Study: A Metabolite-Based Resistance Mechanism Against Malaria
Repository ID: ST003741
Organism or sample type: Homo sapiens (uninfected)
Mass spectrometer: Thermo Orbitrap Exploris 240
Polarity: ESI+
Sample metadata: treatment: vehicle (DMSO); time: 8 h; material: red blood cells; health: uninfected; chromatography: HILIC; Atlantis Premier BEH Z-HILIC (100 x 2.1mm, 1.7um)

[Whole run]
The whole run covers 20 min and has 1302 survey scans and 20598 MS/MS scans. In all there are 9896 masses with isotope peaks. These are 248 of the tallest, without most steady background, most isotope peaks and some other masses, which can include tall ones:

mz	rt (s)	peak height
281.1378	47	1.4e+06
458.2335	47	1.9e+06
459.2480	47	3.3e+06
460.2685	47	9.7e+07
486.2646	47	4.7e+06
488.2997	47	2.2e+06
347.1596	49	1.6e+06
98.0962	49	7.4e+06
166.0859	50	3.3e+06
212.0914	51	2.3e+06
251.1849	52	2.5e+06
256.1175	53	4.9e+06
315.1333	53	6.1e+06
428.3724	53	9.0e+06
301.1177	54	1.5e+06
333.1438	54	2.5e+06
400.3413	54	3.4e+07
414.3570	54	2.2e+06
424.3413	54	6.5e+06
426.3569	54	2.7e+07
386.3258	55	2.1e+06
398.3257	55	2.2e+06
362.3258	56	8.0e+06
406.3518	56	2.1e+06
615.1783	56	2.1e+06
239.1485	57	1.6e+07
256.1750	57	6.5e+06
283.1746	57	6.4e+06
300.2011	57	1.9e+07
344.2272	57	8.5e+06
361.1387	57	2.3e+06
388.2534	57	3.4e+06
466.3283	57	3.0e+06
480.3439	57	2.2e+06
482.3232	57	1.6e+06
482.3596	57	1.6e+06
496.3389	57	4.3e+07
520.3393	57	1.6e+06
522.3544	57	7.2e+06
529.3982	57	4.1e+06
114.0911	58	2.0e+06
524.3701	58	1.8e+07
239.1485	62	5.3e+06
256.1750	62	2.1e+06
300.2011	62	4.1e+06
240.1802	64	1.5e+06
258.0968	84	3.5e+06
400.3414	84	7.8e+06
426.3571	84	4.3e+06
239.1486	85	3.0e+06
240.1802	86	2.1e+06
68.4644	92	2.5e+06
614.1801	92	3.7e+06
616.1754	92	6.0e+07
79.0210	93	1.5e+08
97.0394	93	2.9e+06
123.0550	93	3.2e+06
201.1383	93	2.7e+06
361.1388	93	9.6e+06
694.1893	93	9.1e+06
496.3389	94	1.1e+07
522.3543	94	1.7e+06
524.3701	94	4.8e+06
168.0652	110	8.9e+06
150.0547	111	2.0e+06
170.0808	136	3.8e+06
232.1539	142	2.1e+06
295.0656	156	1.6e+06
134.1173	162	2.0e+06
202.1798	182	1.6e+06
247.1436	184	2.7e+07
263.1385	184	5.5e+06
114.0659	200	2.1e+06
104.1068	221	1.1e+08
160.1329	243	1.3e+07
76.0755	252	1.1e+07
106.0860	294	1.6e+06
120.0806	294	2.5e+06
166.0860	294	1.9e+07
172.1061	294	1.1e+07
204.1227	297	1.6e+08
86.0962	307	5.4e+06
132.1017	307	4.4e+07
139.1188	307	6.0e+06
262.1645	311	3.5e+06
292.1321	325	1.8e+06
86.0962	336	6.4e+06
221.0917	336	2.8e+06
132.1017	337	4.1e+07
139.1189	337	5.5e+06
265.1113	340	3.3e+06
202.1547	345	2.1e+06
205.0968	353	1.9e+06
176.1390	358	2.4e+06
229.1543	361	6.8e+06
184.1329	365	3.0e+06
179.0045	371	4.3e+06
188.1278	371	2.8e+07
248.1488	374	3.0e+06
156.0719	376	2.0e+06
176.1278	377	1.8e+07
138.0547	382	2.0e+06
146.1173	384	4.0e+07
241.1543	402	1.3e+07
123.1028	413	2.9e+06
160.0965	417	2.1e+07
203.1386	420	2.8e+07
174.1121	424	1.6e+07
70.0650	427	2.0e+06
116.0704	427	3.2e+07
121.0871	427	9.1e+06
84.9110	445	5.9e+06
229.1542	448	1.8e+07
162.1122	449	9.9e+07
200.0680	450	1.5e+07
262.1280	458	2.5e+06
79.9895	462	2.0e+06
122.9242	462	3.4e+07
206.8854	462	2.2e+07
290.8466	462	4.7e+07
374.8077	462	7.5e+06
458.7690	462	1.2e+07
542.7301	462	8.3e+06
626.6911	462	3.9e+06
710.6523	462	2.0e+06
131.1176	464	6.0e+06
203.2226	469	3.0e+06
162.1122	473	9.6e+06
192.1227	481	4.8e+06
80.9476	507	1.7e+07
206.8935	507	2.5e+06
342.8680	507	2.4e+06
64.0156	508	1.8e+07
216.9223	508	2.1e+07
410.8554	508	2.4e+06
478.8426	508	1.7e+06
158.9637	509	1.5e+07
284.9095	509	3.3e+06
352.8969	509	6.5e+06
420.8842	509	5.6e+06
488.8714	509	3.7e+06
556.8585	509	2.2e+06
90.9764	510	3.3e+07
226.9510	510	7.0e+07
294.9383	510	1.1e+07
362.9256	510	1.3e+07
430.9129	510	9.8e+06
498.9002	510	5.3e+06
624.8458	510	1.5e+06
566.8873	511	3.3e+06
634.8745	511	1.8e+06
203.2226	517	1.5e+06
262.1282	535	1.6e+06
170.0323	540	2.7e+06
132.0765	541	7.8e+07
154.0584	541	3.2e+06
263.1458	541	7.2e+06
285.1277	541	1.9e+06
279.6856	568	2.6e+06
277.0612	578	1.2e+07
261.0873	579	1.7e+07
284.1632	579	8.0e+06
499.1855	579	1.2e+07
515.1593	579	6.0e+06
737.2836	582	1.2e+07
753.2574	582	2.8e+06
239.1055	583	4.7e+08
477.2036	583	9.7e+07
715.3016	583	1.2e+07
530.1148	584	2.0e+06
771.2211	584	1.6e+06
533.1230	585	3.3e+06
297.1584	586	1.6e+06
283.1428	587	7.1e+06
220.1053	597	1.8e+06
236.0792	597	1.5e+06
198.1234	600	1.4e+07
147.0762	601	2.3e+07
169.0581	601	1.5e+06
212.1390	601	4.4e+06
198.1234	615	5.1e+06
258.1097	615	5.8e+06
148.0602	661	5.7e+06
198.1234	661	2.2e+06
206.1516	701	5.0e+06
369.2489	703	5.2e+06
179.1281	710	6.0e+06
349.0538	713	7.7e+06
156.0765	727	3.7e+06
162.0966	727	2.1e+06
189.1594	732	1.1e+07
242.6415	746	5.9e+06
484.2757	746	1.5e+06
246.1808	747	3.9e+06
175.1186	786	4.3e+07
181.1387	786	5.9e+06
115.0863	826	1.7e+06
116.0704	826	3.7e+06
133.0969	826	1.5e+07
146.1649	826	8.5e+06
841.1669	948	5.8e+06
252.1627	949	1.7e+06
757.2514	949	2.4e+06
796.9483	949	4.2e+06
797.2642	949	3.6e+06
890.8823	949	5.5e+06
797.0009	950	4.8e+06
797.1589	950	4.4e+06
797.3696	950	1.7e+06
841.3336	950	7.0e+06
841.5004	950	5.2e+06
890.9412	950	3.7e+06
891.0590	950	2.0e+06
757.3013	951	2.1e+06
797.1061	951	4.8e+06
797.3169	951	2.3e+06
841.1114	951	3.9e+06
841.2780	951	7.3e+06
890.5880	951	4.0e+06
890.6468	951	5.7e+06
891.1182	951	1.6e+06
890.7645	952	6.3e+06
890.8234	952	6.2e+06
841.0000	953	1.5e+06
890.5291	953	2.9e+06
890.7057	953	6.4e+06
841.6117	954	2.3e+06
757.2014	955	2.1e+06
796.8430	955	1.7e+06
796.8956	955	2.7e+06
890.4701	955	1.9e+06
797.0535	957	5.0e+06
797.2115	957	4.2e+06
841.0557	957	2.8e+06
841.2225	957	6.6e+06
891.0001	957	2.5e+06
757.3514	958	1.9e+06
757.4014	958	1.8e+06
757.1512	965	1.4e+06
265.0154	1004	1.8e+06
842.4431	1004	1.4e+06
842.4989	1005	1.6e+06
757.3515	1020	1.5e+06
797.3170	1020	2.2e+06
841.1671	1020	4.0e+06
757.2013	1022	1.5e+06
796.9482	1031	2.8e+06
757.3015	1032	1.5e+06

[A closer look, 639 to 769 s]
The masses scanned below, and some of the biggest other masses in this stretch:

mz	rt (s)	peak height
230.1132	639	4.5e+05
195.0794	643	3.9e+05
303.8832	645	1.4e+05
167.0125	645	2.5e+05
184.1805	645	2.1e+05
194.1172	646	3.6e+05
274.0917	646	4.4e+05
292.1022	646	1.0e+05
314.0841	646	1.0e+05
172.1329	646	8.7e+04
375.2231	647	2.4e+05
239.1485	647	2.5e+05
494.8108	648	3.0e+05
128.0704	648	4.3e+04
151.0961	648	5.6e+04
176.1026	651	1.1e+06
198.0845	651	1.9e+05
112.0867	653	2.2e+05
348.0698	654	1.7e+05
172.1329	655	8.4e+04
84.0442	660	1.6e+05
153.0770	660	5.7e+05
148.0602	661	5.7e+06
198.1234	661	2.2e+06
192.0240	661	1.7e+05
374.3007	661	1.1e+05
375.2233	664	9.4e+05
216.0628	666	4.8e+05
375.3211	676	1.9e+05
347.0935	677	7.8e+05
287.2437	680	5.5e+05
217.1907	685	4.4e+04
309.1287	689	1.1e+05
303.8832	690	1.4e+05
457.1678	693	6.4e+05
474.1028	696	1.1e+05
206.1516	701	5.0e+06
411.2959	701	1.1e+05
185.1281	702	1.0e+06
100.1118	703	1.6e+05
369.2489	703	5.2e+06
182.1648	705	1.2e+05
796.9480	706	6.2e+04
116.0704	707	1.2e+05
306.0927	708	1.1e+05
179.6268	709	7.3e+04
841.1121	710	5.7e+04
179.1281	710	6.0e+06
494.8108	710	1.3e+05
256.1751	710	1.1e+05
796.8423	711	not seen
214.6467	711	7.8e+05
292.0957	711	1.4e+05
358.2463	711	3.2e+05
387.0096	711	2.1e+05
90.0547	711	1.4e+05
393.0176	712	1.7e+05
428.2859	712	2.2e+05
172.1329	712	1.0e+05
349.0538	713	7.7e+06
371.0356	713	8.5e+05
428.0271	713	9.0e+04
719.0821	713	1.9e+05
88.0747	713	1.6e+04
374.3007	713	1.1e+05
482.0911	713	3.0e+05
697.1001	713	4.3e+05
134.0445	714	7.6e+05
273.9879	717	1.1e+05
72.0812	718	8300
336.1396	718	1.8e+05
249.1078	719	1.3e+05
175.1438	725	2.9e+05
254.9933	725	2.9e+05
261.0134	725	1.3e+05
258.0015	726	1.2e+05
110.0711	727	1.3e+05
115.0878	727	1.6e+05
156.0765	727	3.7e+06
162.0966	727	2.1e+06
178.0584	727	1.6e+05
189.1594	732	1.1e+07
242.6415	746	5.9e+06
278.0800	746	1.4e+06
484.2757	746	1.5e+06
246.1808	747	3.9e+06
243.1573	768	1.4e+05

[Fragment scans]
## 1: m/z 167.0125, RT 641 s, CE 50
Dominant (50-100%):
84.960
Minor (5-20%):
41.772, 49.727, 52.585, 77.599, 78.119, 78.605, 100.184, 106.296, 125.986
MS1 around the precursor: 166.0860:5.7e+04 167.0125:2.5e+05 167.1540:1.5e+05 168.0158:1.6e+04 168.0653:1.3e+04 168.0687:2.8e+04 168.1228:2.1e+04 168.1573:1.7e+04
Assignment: Reads as inorganic or metal-containing ion. This scan alone may not settle the call. (p = 0.78)

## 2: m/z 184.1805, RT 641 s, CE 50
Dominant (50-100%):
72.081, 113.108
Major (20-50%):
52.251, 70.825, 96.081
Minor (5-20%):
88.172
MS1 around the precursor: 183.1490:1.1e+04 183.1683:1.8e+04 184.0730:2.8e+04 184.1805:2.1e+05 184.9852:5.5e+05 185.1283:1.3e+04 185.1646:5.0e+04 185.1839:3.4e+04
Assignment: Ion formula C10H22N3+; adduct and structure open. (p = 1.00).
Peak formulas, by exact mass: 72.081: C4H10N+; 96.081: C6H10N+ (C4H12N2 lost); 113.108: C6H13N2+ (C4H9N lost)

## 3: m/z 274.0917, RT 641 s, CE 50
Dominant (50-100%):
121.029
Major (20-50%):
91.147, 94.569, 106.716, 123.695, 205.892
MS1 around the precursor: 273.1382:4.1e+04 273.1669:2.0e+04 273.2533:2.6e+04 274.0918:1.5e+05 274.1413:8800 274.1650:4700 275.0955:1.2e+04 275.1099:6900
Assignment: Ion formula C11H16NO7+; adduct and structure open. This scan alone may not settle the call. Some main peaks are unassigned, so the spectrum may be mixed.

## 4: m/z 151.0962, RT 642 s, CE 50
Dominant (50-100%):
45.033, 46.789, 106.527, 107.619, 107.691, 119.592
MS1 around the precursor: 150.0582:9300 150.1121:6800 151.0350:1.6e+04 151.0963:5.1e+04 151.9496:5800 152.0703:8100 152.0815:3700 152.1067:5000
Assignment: Ion formula C6H15O4+; adduct and structure open. This scan alone may not settle the call. Some main peaks are unassigned, so the spectrum may be mixed.

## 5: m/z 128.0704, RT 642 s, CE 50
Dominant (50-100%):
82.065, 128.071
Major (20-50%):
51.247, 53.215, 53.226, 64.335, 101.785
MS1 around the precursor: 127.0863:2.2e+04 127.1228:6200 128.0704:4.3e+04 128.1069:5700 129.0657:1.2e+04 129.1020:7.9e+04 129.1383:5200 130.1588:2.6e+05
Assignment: Ion formula C6H10NO2+; adduct and structure open. This scan alone may not settle the call.

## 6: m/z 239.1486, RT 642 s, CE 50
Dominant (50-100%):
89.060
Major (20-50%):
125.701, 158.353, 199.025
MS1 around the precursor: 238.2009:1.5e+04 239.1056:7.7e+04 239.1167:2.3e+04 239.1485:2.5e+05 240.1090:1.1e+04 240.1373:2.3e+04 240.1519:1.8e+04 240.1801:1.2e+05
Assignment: Ion formula C10H23O6+; adduct and structure open. This scan alone may not settle the call. (p = 0.96).
Chance of each structure for C10H22O6 [M+H]+: pentaethylene glycol, OCCOCCOCCOCCOCCO (0.41); something else (0.59)
Peak formulas, by exact mass: 89.060: C4H9O2+

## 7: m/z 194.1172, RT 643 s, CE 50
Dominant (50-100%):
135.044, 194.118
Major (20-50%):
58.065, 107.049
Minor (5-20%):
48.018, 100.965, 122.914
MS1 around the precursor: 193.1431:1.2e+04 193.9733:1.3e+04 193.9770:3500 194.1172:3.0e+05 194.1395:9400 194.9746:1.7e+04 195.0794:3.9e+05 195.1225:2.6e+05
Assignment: Precursor loses C3H9N to 135.044. Low-mass fragments fit 107.049 C7H7O+, 58.065 C3H8N+. No confident formula. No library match.

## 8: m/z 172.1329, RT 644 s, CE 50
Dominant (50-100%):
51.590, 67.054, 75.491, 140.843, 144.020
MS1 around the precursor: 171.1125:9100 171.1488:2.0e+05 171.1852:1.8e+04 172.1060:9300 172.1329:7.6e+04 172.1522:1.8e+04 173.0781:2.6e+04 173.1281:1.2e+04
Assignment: Ion formula C9H18NO2+; adduct and structure open. Some main peaks are unassigned, so the spectrum may be mixed.

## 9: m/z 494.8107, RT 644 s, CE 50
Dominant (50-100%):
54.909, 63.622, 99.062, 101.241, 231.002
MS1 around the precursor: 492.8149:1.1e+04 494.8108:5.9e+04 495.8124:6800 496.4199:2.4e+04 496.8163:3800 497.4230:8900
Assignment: Reads as inorganic or metal-containing ion. This scan alone may not settle the call. (p = 0.78)

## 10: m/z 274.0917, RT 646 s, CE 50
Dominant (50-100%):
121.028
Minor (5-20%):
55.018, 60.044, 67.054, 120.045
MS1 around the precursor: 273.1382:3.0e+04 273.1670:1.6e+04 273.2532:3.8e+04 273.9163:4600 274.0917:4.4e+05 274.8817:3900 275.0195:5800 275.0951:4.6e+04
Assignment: Ion formula C11H16NO7+; adduct and structure open. (p = 0.95). Likely class: Carboxylic acids and derivatives.
Peak formulas, by exact mass: 55.018: C3H3O+; 60.044: C2H6NO+; 67.054: C5H7+; 120.045: C7H6NO+; 121.028: C7H5O2+

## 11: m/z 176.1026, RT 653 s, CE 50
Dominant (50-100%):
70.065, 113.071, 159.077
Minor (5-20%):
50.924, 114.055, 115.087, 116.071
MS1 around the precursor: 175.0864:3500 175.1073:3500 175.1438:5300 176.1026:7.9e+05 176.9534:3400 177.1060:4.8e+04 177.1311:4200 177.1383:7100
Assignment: [M+H]+, C6H13N3O3, NC(=O)NCCCC(N)C(=O)O, Citrulline [level 2]. Compound class: Organic acids and derivatives > Carboxylic acids and derivatives.
Peak formulas, by exact mass: 70.065: C4H8N+; 113.071: C5H9N2O+ (CH5NO2 lost); 114.055: C5H8NO2+ (CH6N2O lost); 115.087: C5H11N2O+ (CH3NO2 lost); 116.071: C5H10NO2+ (*CCCC(N)C(=O)O); 159.077: C6H11N2O3+ (NH3 lost)

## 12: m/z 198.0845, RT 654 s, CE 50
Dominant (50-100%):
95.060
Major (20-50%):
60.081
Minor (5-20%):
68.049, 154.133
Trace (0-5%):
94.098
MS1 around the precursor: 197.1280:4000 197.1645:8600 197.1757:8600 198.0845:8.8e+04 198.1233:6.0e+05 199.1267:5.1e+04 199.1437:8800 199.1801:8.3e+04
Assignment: Elutes with scan 11, and the two masses fit one molecule, C6H13N3O3, as [M+H]+ there and [M+Na]+ here. [M+Na]+ of C6H13N3O3, probably Citrulline, NC(=O)NCCCC(N)C(=O)O. (p = 0.89) Likely class: Carboxylic acids and derivatives. Another ion of the same compound would help confirm this. The spectrum may be mixed.
Peak formulas, by exact mass: 60.081: C3H10N+; 68.049: C4H6N+; 95.060: C5H7N2+

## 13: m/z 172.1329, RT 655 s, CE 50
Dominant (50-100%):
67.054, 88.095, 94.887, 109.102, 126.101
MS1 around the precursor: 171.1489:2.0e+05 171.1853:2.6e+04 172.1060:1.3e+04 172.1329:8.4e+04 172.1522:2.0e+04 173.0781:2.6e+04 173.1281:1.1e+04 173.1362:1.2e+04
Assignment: Ion formula C9H18NO2+; adduct and structure open. Some main peaks are unassigned, so the spectrum may be mixed.

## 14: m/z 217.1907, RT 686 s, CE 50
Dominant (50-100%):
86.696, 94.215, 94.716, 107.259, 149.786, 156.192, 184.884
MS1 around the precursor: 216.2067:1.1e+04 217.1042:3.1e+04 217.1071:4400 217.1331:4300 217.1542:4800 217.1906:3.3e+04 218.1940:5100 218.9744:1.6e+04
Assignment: Tentative composition C11H25N2O2+. Another ion of the same compound would help confirm this. Some main peaks are unassigned, so the spectrum may be mixed. The spectrum may be mixed.

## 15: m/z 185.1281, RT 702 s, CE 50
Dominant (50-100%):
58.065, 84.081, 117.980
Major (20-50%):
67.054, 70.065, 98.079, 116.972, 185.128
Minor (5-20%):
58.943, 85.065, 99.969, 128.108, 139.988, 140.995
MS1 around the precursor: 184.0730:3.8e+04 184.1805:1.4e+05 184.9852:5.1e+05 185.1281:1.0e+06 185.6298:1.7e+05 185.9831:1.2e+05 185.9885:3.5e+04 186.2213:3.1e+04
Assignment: Ion formula C9H17N2O2+; adduct and structure open. (p = 1.00).
Peak formulas, by exact mass: 58.065: C3H8N+; 67.054: C5H7+; 70.065: C4H8N+; 84.081: C5H10N+; 85.065: C5H9O+; 128.108: C7H14NO+ (C2H3NO lost); 185.128: precursor

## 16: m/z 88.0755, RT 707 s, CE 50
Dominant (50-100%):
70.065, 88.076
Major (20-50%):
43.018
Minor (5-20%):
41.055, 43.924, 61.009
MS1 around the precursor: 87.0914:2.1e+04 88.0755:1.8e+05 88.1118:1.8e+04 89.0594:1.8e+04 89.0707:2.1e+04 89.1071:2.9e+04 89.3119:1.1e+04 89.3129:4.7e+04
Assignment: Ion C4H10NO+, likely [M+H]+ of C4H9NO; structure open. (p = 0.86).
Chance of each structure for C4H9NO [M+H]+: 2-(1-Aziridinyl)ethanol, OCCN1CC1 (0.17); 3-aminobut-3-en-2-ol, C=C(N)C(C)O (0.04); (1-methylaziridin-2-yl)methanol, CN1CC1CO (0.04); something else (0.75)
Peak formulas, by exact mass: 43.018: C2H3O+ (C2H7N lost); 70.065: C4H8N+ (H2O lost); 88.076: precursor

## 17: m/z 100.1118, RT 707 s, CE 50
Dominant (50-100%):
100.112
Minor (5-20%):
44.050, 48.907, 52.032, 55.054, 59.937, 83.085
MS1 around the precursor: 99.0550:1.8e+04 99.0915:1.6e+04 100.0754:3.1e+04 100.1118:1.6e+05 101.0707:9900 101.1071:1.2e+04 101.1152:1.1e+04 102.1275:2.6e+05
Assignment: Ion C6H14N+, likely [M+H]+ of C6H13N; structure open. (p = 0.84).
Chance of each structure for C6H13N [M+H]+: Cyclohexylamine, NC1CCCCC1 (0.07); CC1CCCCN1 (0.07); something else (0.86)
Peak formulas, by exact mass: 44.050: C2H6N+ (C4H8 lost); 55.054: C4H7+ (C2H7N lost); 83.085: C6H11+ (NH3 lost); 100.112: precursor

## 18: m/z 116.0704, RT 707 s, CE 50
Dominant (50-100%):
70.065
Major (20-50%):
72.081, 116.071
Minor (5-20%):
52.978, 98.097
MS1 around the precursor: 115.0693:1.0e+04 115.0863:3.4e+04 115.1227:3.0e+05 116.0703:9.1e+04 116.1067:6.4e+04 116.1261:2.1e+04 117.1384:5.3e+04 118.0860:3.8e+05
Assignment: Ion C5H10NO2+, likely [M+H]+ of C5H9NO2; structure open. (p = 0.85) Likely class: Carboxylic acids and derivatives. The spectrum may be mixed.
Chance of each structure for C5H9NO2 [M+H]+: Proline, O=C(O)C1CCCN1 (0.34); something else (0.66)
Peak formulas, by exact mass: 70.065: C4H8N+ (CH2O2 lost); 72.081: C4H10N+ (CO2 lost); 116.071: precursor

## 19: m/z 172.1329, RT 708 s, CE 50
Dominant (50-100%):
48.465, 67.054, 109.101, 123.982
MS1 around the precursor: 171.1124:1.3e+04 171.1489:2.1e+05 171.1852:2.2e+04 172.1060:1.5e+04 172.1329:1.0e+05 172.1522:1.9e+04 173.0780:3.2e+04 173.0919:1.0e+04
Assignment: Ion formula C9H18NO2+; adduct and structure open. (p = 1.00).
Peak formulas, by exact mass: 67.054: C5H7+; 109.101: C8H13+ (CH5NO2 lost)

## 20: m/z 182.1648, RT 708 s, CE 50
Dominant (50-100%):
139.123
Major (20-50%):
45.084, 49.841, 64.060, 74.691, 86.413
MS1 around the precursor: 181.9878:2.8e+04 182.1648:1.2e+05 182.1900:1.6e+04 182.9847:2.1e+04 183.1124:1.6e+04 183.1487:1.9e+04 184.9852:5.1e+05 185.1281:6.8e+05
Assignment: Ion formula C10H20N3+; adduct and structure open. This scan alone may not settle the call. Some main peaks are unassigned, so the spectrum may be mixed.

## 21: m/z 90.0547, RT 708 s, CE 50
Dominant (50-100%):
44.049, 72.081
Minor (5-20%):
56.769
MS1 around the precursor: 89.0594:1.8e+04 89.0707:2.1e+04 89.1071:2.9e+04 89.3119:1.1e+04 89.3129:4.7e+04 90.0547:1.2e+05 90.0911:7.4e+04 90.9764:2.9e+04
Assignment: Ion C3H8NO2+, likely [M+H]+ of C3H7NO2; structure open. (p = 0.96). Likely class: Carboxylic acids and derivatives.
Chance of each structure for C3H7NO2 [M+H]+: Alanine, CC(N)C(=O)O (0.50); Sarcosine, CNCC(=O)O (0.13); something else (0.37)
Peak formulas, by exact mass: 44.049: C2H6N+ (CH2O2 lost)

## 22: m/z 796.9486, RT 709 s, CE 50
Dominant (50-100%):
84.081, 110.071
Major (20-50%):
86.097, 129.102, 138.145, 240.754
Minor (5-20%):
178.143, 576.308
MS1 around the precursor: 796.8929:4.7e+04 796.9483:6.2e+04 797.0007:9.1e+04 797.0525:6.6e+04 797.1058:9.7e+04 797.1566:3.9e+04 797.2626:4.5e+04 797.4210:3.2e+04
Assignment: Low-mass fragments fit 129.102 C6H13N2O+, 110.071 C5H8N3+, 86.097 C5H12N+, 84.081 C5H10N+. No confident formula. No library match. The spectrum may be mixed.

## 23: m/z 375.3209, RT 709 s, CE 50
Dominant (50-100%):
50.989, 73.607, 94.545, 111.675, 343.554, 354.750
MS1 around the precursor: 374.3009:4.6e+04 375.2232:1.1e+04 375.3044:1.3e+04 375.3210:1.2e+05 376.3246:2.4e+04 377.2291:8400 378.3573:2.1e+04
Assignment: Tentative composition C20H43N2O4+. This scan alone may not settle the call. Some main peaks are unassigned, so the spectrum may be mixed.

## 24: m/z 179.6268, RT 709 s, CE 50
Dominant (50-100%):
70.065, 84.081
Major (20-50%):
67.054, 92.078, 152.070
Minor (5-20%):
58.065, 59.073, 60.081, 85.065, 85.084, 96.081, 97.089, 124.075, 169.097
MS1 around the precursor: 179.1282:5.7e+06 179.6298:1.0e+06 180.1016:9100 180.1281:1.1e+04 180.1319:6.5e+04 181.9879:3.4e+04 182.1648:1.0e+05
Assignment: No confident formula. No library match. The spectrum may be mixed.

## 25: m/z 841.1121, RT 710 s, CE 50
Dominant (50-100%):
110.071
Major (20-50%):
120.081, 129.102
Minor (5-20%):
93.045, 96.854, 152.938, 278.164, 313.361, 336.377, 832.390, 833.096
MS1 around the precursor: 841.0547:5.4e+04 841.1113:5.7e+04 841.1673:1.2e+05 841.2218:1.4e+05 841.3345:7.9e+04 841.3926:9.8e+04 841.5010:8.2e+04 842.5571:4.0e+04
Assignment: Low-mass fragments fit 129.102 C6H13N2O+, 120.081 C8H10N+, 110.071 C5H8N3+, 93.045 C5H5N2+. No confident formula. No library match. The spectrum may be mixed.

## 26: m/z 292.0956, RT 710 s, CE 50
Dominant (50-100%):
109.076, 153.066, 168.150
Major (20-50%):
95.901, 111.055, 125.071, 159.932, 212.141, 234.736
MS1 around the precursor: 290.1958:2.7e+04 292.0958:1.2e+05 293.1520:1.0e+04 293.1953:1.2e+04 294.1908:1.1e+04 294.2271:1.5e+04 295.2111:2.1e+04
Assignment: Candidate ion formulas, none certain: C10H18N3O5S+ 0.63. If right, neutral C10H17N3O5S, [M+H]+. If C10H18N3O5S+: fragments: 168.150 C9H18N3+, 153.066 C7H9N2O2+, 125.071 C6H9N2O+, 111.055 C5H7N2O+, 109.076 C6H9N2+. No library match.

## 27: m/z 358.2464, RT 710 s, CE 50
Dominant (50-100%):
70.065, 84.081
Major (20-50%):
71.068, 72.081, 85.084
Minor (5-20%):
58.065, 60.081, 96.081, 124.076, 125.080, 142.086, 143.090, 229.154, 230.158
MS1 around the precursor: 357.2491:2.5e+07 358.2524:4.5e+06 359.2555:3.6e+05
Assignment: Low-mass fragments fit 142.086 C7H12NO2+, 124.076 C7H10NO+, 96.081 C6H10N+, 84.081 C5H10N+, 72.081 C4H10N+, 70.065 C4H8N+, 60.081 C3H10N+, 58.065 C3H8N+. No confident formula. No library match. The spectrum may be mixed.

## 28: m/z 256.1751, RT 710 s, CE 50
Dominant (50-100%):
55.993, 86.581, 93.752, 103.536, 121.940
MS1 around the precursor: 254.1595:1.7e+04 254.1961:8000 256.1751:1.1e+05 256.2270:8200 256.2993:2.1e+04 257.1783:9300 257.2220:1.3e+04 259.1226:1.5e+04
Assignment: Ion formula C10H26NO6+; adduct and structure open. Another ion of the same compound would help confirm this. Some main peaks are unassigned, so the spectrum may be mixed.

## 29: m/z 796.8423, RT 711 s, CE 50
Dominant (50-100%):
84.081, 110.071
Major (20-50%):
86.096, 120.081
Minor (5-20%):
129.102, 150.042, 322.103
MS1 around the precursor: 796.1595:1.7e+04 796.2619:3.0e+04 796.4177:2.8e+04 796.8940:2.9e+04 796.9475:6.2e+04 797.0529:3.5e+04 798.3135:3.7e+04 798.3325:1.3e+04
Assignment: Low-mass fragments fit 129.102 C6H13N2O+, 120.081 C8H10N+, 110.071 C5H8N3+, 86.096 C5H12N+, 84.081 C5H10N+. No confident formula. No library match.

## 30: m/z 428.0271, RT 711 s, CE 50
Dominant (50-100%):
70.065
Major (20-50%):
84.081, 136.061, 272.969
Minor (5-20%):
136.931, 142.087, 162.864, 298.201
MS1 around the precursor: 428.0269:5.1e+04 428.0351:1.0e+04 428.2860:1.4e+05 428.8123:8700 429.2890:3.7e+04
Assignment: Reads as inorganic or metal-containing ion. This scan alone may not settle the call. (p = 0.78) The spectrum may be mixed.

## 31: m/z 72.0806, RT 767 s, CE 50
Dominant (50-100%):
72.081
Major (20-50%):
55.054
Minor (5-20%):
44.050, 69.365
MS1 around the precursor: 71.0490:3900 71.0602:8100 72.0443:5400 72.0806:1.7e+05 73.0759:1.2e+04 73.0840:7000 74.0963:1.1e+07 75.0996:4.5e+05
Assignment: Ion C4H10N+, likely [M+H]+ of C4H9N; structure open. (p = 0.88).
Chance of each structure: Pyrrolidine, C1CCNC1 as [M+H]+ (0.22); 1-aminobutan-2-ol, CCC(O)CN as [M+H-H2O]+ (0.03); something else (0.75)
Peak formulas, by exact mass: 44.050: C2H6N+ (C2H4 lost); 55.054: C4H7+ (NH3 lost); 72.081: precursor

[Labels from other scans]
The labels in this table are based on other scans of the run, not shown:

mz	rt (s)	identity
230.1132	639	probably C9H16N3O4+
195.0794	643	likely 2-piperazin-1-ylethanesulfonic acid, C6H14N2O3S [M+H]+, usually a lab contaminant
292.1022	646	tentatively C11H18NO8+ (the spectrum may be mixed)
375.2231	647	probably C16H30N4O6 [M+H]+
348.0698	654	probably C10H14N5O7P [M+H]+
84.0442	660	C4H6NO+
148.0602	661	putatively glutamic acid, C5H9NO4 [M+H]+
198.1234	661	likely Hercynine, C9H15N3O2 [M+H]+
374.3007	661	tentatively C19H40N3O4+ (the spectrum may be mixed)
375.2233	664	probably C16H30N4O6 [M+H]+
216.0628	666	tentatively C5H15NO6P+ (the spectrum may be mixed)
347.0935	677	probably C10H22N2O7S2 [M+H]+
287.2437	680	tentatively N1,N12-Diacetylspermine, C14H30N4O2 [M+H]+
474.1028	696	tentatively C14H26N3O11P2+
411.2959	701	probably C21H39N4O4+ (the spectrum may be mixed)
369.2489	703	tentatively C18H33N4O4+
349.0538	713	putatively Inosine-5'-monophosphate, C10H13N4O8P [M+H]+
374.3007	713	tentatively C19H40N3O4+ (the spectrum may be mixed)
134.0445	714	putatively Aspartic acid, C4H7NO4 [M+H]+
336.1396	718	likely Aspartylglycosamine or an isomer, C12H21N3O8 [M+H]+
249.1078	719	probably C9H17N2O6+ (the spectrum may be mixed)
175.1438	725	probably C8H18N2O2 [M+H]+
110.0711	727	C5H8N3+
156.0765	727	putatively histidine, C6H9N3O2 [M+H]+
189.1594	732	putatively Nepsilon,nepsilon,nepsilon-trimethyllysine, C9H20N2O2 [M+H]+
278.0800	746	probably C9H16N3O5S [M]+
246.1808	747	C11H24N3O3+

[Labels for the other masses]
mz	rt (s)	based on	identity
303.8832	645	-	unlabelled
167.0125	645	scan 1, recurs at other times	probably an inorganic or metal-containing ion (perhaps background, or a peak's tail)
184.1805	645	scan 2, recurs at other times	C10H22N3+ (perhaps background, or a peak's tail)
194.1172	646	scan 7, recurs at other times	unlabelled (perhaps background, or a peak's tail)
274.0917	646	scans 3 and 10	probably C11H16NO7+ (the spectrum may be mixed)
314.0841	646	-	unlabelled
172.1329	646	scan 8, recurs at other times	probably C9H18NO2+ (the spectrum may be mixed) (perhaps background, or a peak's tail)
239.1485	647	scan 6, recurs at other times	probably C10H23O6+ (perhaps background, or a peak's tail)
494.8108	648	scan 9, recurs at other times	probably an inorganic or metal-containing ion (perhaps background, or a peak's tail)
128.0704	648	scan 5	probably C6H10NO2+
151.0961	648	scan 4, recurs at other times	probably C6H15O4+ (the spectrum may be mixed) (perhaps background, or a peak's tail)
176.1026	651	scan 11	putatively Citrulline, C6H13N3O3 [M+H]+
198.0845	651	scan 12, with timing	probably [M+Na]+ of the molecule that gives 176.1026 (putatively Citrulline)
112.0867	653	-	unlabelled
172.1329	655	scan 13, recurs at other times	probably C9H18NO2+ (the spectrum may be mixed) (perhaps background, or a peak's tail)
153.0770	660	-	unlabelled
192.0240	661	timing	probably [M+2Na-H]+ of the molecule that gives 148.0602 (putatively glutamic acid)
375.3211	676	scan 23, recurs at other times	tentatively C20H43N2O4+ (the spectrum may be mixed) (perhaps background, or a peak's tail)
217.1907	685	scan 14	tentatively C11H25N2O2+ (the spectrum may be mixed)
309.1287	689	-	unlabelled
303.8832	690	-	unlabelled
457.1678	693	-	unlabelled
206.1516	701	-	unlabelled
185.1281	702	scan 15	C9H17N2O2+
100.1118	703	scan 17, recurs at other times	probably C6H13N [M+H]+ (perhaps background, or a peak's tail)
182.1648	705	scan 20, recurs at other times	probably C10H20N3+ (the spectrum may be mixed) (perhaps background, or a peak's tail)
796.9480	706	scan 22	unlabelled
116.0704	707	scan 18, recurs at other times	probably C5H9NO2 [M+H]+ (the spectrum may be mixed) (perhaps background, or a peak's tail)
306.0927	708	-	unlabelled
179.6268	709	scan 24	unlabelled
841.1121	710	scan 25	unlabelled
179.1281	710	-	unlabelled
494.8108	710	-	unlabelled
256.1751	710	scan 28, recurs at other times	probably C10H26NO6+ (the spectrum may be mixed) (perhaps background, or a peak's tail)
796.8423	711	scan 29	unlabelled
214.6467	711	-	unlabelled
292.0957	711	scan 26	unlabelled
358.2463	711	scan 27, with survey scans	probably an isotope peak of 357.2490
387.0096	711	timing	probably [M+K]+ of the molecule that gives 349.0538 (putatively Inosine-5'-monophosphate)
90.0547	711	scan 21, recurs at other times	probably C3H7NO2 [M+H]+ (perhaps background, or a peak's tail)
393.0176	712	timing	probably [M+2Na-H]+ of the molecule that gives 349.0538 (putatively Inosine-5'-monophosphate)
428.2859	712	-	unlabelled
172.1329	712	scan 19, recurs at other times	C9H18NO2+ (perhaps background, or a peak's tail)
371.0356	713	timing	probably [M+Na]+ of the molecule that gives 349.0538 (putatively Inosine-5'-monophosphate)
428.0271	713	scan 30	probably an inorganic or metal-containing ion
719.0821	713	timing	probably [2M+Na]+ of the molecule that gives 349.0538 (putatively Inosine-5'-monophosphate)
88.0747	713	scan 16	probably C4H9NO [M+H]+
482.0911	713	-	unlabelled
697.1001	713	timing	probably [2M+H]+ of the molecule that gives 349.0538 (putatively Inosine-5'-monophosphate)
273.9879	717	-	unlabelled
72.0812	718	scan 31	probably C4H9N [M+H]+
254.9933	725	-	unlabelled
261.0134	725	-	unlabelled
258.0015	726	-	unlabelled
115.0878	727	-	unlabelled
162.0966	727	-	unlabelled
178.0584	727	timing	probably [M+Na]+ of the molecule that gives 156.0765 (putatively histidine)
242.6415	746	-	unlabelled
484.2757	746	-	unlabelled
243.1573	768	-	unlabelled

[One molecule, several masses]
- At 651 s, 2 masses probably come from one molecule, putatively Citrulline (C6H13N3O3): 176.1026 [M+H]+ and 198.0845 [M+Na]+.
- At 661 s, 2 masses probably come from one molecule, putatively glutamic acid (C5H9NO4): 148.0602 [M+H]+ and 192.0240 [M+2Na-H]+.
- At 713 s, 6 masses probably come from one molecule, putatively Inosine-5'-monophosphate (C10H13N4O8P): 349.0538 [M+H]+, 371.0356 [M+Na]+, 387.0096 [M+K]+, 393.0176 [M+2Na-H]+, 697.1001 [2M+H]+ and 719.0821 [2M+Na]+.
- At 727 s, 2 masses probably come from one molecule, putatively histidine (C6H9N3O2): 156.0765 [M+H]+ and 178.0584 [M+Na]+.